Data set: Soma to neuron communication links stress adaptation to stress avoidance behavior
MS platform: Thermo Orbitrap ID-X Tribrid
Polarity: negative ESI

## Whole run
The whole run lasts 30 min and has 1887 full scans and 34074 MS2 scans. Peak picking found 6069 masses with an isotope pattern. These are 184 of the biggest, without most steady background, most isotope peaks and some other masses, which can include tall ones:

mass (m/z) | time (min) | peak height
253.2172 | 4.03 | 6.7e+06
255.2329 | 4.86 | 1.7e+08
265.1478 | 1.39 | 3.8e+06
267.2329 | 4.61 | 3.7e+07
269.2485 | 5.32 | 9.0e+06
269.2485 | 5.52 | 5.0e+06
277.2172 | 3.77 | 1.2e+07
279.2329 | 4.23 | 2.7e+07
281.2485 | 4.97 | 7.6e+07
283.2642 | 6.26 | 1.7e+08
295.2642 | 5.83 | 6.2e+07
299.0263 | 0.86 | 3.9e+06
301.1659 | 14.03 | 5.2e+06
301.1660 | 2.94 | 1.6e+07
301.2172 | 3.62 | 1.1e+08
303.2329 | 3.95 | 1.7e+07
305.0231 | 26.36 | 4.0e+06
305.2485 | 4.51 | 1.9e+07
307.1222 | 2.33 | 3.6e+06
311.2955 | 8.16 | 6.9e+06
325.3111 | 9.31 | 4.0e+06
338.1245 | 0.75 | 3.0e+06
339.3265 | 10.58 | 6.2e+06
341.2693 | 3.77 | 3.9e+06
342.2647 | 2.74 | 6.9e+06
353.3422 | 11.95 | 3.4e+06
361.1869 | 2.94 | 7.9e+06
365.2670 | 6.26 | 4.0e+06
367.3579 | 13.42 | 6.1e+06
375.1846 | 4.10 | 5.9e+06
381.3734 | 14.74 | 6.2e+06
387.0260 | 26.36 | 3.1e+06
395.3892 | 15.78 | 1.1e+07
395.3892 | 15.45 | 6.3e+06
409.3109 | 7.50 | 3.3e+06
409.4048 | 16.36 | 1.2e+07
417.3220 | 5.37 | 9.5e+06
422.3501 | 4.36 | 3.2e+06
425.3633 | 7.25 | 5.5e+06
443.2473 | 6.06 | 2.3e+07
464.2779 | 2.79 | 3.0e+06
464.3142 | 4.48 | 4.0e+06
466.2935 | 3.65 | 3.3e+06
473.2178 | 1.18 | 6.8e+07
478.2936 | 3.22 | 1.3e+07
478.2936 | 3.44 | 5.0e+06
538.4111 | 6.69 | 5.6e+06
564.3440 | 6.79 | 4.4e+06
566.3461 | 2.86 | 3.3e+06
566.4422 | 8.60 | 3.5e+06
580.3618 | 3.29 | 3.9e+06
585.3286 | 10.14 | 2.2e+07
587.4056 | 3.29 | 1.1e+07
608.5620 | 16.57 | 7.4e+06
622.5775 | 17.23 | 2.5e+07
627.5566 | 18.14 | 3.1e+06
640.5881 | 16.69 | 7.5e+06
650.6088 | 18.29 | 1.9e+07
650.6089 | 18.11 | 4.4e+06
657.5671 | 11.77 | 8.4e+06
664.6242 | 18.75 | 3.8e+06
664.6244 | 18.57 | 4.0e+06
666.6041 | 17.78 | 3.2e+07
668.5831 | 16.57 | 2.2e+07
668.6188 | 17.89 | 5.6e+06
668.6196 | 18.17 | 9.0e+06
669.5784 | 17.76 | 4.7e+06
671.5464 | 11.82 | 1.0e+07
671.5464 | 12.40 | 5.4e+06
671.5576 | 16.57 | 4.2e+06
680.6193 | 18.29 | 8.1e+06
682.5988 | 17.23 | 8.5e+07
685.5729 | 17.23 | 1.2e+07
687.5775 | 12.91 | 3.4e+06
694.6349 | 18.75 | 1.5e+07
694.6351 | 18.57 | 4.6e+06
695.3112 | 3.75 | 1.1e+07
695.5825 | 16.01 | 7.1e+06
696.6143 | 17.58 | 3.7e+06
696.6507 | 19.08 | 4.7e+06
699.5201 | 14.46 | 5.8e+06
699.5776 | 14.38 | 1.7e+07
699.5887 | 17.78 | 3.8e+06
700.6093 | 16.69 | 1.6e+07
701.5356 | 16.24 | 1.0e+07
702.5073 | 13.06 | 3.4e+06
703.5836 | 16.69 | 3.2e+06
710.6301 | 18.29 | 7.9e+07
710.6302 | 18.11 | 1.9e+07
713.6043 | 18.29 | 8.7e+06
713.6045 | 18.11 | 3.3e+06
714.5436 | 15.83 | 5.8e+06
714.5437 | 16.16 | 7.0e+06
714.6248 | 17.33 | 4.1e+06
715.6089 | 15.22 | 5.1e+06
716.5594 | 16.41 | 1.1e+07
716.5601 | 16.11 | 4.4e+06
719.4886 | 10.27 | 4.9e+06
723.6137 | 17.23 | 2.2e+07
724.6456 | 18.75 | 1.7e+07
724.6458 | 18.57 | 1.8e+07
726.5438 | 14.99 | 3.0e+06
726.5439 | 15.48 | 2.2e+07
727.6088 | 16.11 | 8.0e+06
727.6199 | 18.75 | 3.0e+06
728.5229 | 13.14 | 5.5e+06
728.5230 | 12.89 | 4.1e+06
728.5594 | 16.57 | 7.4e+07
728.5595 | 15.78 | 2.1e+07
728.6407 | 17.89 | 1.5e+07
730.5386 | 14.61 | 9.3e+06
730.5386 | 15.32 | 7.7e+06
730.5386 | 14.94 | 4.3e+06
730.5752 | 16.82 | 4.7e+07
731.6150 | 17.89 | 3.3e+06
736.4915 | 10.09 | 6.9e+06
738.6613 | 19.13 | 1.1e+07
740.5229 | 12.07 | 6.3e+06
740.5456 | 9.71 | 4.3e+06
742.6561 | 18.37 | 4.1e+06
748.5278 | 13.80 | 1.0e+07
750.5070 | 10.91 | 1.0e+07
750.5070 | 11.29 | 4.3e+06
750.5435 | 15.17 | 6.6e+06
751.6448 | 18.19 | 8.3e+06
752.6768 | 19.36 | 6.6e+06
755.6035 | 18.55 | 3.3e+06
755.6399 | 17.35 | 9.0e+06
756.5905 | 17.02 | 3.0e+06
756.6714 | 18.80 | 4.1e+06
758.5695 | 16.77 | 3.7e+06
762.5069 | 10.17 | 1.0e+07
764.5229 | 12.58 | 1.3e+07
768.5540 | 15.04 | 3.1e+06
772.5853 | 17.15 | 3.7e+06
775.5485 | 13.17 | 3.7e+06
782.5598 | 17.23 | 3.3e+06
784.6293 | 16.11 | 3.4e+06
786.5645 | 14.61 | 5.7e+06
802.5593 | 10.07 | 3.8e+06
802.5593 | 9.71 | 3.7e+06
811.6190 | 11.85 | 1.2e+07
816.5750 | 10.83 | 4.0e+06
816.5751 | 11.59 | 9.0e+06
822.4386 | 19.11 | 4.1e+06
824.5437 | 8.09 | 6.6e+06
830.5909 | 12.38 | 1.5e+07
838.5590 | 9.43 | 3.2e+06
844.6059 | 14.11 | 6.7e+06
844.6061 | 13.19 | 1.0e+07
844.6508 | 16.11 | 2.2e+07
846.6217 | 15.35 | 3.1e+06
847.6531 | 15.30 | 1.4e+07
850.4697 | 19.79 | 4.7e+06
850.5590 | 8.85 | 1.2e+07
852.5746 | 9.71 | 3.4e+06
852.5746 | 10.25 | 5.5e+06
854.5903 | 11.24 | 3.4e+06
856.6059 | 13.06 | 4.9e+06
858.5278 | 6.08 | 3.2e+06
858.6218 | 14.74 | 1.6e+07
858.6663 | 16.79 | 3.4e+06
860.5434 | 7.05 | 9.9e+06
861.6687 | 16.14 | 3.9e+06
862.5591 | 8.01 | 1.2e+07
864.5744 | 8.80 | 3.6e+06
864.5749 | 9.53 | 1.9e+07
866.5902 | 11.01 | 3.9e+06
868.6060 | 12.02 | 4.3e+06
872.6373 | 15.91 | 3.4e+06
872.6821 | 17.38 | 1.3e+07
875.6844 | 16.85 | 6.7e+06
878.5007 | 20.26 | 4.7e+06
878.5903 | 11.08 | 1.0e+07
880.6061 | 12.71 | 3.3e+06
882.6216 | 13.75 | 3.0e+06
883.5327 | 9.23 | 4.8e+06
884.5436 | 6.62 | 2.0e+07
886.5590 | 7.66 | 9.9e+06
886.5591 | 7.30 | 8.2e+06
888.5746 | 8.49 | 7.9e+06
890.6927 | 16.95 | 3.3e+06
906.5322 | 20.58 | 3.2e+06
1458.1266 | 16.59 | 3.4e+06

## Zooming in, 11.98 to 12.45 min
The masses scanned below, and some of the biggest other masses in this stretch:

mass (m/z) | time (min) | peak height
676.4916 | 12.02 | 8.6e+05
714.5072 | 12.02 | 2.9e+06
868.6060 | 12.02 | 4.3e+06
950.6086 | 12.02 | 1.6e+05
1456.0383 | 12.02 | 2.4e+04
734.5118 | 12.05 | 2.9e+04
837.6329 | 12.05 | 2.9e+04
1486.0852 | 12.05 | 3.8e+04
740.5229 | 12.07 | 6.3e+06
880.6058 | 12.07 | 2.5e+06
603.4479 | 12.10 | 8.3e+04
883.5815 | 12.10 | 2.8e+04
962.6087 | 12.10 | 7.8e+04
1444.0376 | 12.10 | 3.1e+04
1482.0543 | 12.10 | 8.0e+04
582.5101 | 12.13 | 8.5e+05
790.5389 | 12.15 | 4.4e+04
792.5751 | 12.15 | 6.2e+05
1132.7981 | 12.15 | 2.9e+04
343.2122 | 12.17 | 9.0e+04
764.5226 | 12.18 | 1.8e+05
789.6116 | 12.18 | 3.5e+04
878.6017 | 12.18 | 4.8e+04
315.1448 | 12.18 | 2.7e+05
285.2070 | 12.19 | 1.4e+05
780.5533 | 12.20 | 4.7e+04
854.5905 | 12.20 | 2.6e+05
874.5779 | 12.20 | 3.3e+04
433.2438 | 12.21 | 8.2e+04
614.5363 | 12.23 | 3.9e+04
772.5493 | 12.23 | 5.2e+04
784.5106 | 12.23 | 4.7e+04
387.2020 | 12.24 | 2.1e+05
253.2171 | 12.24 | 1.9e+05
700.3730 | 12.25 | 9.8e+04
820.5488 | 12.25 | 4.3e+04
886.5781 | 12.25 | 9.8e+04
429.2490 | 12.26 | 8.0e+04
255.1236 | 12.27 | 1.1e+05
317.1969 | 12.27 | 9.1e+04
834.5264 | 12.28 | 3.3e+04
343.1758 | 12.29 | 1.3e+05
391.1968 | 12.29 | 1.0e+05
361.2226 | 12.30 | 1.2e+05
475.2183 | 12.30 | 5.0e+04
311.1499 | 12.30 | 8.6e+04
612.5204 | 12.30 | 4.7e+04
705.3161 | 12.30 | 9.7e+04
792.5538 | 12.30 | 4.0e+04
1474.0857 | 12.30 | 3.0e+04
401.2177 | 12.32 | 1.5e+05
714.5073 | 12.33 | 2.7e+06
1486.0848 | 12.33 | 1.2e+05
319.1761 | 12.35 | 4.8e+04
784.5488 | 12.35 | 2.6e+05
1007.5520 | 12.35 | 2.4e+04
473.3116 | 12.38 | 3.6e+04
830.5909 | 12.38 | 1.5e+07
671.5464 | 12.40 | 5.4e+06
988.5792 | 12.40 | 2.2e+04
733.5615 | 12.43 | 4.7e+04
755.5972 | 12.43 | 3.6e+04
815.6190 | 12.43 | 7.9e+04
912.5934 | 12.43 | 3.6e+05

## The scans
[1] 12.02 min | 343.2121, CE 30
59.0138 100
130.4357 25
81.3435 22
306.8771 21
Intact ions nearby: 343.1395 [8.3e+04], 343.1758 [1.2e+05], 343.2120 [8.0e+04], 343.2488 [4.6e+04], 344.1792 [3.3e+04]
Ion formula C18H31O6-; adduct and structure open. This scan alone may not settle the call. The spectrum may be mixed.

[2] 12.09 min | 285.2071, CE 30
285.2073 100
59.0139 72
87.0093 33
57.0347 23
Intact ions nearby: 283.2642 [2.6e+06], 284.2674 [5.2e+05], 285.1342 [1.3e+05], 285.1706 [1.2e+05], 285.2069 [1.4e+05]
Fragment formulas: 87.0093 C3H3O3-, 59.0139 C2H3O2-, 57.0347 C3H5O-. Ion formula C16H29O4-; adduct and structure open.

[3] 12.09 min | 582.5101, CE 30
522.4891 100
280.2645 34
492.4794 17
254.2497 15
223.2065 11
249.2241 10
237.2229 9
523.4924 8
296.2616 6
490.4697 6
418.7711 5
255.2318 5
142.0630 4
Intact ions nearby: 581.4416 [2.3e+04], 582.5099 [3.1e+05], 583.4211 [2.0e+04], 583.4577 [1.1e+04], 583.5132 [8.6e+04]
Lipid Cer 33:1;O2 (C33H65NO3, [M+CH3COO]-); chains and positions are not fixed.

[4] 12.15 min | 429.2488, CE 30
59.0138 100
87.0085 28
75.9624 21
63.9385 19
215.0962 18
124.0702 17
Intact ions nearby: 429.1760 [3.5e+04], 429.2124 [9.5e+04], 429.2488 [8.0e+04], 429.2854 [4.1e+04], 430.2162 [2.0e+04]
Ion formula probably C22H37O8-. The spectrum may be mixed.

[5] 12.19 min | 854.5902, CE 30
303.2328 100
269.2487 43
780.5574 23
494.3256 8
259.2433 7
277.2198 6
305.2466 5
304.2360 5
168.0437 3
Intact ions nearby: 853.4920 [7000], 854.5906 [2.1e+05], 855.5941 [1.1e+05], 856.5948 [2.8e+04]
PC 17:0_20:4, C45H82NO8P, [M+CH3COO]-; phosphatidylcholine by its class-specific fragments.

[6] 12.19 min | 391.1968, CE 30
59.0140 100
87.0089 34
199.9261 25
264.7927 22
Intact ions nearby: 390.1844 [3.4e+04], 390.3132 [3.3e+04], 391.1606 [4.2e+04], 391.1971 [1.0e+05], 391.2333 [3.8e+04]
Ion formula C18H31O9-; adduct and structure open.

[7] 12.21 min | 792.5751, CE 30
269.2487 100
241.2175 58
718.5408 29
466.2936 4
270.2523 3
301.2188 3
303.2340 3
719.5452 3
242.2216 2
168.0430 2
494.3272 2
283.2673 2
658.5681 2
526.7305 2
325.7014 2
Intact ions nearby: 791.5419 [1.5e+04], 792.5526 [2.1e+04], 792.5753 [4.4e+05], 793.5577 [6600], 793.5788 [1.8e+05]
Fragments: 718.5408 C39H77NO8P-, 466.2936 C22H45NO7P-, 269.2487 C17H33O2-, 241.2175 C15H29O2-. [M+CH3COO]- of PC 15:0_17:0, C40H80NO8P (rule-based lipid annotation).

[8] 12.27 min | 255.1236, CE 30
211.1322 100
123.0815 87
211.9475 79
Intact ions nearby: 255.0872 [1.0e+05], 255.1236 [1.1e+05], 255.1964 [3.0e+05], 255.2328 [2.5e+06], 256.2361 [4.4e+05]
Mass differences fit C5H8O4 to 123.0815. Ion formula probably C13H19O5-. The spectrum may be mixed.

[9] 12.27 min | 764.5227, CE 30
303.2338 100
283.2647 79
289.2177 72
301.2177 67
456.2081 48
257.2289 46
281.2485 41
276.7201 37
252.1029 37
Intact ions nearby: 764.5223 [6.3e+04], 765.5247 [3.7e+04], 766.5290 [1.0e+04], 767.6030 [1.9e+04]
C43H75NO8P-; most likely C43H76NO8P as [M-H]-. No structure assigned. Likely class: Glycerophospholipids.

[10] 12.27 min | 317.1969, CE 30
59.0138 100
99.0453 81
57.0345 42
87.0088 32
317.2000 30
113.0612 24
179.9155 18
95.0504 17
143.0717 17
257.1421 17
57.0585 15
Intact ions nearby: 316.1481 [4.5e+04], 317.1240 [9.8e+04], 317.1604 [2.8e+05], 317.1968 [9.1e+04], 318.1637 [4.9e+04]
Ion formula C16H29O6-; adduct and structure open.

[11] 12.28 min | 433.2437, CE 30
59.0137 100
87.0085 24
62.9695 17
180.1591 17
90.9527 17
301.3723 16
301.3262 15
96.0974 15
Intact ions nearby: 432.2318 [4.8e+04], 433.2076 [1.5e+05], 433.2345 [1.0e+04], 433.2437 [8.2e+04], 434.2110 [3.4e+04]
Ion formula C21H37O9-; adduct and structure open. Another ion of the same compound would help confirm this.

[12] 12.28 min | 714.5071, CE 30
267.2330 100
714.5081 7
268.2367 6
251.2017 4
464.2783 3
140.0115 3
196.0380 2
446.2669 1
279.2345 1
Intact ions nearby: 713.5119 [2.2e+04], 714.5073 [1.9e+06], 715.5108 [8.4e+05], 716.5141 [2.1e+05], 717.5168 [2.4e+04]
[M-H]- of PE 17:1_17:1, C39H74NO8P (rule-based lipid annotation).

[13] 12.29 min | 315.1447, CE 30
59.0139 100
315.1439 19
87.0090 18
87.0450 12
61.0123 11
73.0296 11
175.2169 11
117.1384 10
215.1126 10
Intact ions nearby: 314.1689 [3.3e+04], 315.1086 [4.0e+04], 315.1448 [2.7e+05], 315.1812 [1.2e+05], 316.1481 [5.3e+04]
Ion formula C15H23O7-; adduct and structure open.

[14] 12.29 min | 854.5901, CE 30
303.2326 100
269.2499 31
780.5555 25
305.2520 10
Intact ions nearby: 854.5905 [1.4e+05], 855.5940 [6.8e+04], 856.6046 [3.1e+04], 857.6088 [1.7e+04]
C47H85NO10P-; most likely C45H82NO8P as [M+CH3COO]-. No structure assigned. Likely class: Glycerophospholipids.

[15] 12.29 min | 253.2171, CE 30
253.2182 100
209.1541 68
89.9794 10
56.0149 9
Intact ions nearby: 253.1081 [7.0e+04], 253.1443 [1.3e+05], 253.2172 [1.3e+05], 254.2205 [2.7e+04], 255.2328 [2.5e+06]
Ion formula C16H29O2-; adduct and structure open. May be an in-source fragment.

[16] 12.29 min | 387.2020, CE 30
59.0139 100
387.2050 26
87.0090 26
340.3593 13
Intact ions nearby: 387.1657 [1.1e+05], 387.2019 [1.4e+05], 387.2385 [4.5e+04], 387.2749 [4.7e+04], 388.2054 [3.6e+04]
Ion formula C19H31O8-; adduct and structure open.

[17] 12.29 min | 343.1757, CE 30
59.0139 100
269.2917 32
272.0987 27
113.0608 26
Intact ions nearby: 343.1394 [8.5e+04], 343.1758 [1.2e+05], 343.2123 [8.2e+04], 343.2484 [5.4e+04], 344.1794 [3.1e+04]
Assigned product ions: 113.0608 C6H9O2-, 59.0139 C2H3O2-. Ion formula C17H27O7-; adduct and structure open.

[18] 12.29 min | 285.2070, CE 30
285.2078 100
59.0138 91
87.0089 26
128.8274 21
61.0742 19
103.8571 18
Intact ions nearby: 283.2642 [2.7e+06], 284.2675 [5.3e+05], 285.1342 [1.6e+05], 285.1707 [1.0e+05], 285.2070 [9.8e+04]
Ion formula C16H29O4-; adduct and structure open.

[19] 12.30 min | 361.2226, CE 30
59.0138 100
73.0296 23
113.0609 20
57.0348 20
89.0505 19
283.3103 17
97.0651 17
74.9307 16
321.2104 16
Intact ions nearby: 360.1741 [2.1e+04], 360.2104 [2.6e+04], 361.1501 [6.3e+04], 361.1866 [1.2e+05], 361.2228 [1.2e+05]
Ion formula C18H33O7-; adduct and structure open.

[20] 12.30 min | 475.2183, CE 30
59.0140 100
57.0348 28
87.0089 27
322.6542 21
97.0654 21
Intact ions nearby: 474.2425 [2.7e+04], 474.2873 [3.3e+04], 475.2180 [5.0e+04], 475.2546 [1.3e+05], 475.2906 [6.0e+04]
Ion formula C22H35O11-; adduct and structure open.

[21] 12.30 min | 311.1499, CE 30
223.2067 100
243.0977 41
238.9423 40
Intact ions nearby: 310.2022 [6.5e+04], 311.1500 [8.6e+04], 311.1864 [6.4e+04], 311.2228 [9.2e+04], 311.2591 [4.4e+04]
Ion formula probably C16H23O6-. Another ion of the same compound would help confirm this. The spectrum may be mixed.

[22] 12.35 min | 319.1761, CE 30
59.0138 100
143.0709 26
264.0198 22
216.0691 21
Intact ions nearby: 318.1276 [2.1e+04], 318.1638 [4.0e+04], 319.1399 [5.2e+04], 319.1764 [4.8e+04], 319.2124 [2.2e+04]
Fragments: 143.0709 C7H11O3-, 59.0138 C2H3O2-. Ion formula probably C15H27O7-. The spectrum may be mixed.

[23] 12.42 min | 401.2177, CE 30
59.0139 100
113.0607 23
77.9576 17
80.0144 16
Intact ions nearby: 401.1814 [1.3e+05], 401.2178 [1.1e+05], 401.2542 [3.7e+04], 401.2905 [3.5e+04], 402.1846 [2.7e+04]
Ion formula probably C20H33O8-. The spectrum may be mixed.

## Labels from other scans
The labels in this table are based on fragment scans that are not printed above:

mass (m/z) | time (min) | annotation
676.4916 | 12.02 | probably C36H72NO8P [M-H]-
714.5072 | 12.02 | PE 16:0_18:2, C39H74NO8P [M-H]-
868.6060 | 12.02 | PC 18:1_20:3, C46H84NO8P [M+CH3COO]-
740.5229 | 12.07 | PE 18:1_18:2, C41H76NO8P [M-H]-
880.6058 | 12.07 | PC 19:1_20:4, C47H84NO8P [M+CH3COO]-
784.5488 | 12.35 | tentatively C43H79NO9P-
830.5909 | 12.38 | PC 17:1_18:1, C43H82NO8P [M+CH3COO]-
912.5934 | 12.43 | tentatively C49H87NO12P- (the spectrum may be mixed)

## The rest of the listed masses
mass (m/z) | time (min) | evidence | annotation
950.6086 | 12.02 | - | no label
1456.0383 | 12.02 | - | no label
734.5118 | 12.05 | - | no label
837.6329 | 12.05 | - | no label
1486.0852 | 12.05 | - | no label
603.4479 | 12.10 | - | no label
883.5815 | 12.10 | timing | probably [M+NO3]- of the molecule that gives 880.6058 (PC 19:1_20:4)
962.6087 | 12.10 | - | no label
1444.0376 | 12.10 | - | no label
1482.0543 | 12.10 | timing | probably [2M-H]- of the molecule that gives 740.5229 (PE 18:1_18:2)
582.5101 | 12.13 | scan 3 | Cer 33:1;O2, C33H65NO3 [M+CH3COO]-
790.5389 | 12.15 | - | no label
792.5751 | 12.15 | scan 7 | PC 15:0_17:0, C40H80NO8P [M+CH3COO]-
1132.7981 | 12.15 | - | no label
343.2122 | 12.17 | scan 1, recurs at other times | probably C18H31O6- (the spectrum may be mixed) (perhaps background, or a peak's tail)
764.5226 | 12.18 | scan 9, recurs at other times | probably C43H76NO8P [M-H]- (perhaps background, or a peak's tail)
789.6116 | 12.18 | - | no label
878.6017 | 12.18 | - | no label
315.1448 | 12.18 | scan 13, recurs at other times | C15H23O7- (perhaps background, or a peak's tail)
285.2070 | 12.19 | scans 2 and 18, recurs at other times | C16H29O4- (perhaps background, or a peak's tail)
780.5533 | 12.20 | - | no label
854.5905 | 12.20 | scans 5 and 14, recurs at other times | PC 17:0_20:4, C45H82NO8P [M+CH3COO]- (perhaps background, or a peak's tail)
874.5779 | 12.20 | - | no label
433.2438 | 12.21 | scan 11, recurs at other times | probably C21H37O9- (perhaps background, or a peak's tail)
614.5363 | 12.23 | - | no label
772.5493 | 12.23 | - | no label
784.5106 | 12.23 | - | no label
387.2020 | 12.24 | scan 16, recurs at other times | C19H31O8- (perhaps background, or a peak's tail)
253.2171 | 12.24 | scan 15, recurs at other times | C16H29O2- (perhaps background, or a peak's tail)
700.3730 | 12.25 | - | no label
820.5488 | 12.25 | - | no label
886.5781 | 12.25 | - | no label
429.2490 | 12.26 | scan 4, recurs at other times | tentatively C22H37O8- (the spectrum may be mixed) (perhaps background, or a peak's tail)
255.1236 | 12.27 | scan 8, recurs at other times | tentatively C13H19O5- (the spectrum may be mixed) (perhaps background, or a peak's tail)
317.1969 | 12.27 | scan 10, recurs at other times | C16H29O6- (perhaps background, or a peak's tail)
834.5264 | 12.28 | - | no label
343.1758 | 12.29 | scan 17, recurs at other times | C17H27O7- (perhaps background, or a peak's tail)
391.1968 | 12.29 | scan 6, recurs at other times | C18H31O9- (perhaps background, or a peak's tail)
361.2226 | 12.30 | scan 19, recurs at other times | C18H33O7- (perhaps background, or a peak's tail)
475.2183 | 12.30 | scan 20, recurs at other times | C22H35O11- (perhaps background, or a peak's tail)
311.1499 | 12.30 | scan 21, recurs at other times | tentatively C16H23O6- (the spectrum may be mixed) (perhaps background, or a peak's tail)
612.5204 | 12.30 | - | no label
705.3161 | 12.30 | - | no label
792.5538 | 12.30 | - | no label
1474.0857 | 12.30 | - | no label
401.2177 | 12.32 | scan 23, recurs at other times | tentatively C20H33O8- (the spectrum may be mixed) (perhaps background, or a peak's tail)
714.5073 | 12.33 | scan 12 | PE 17:1_17:1, C39H74NO8P [M-H]-
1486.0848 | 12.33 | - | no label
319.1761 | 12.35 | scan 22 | tentatively C15H27O7- (the spectrum may be mixed)
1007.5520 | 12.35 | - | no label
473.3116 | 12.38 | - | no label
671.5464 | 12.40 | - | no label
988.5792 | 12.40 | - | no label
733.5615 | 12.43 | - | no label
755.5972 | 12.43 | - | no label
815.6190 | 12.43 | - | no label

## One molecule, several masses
- At 12.07 min, 2 masses probably come from one molecule, PE 18:1_18:2 (C41H76NO8P): 740.5229 [M-H]- and 1482.0543 [2M-H]-.
- At 12.07 min, 2 masses probably come from one molecule, PC 19:1_20:4 (C47H84NO8P): 880.6058 [M+CH3COO]- and 883.5815 [M+NO3]-.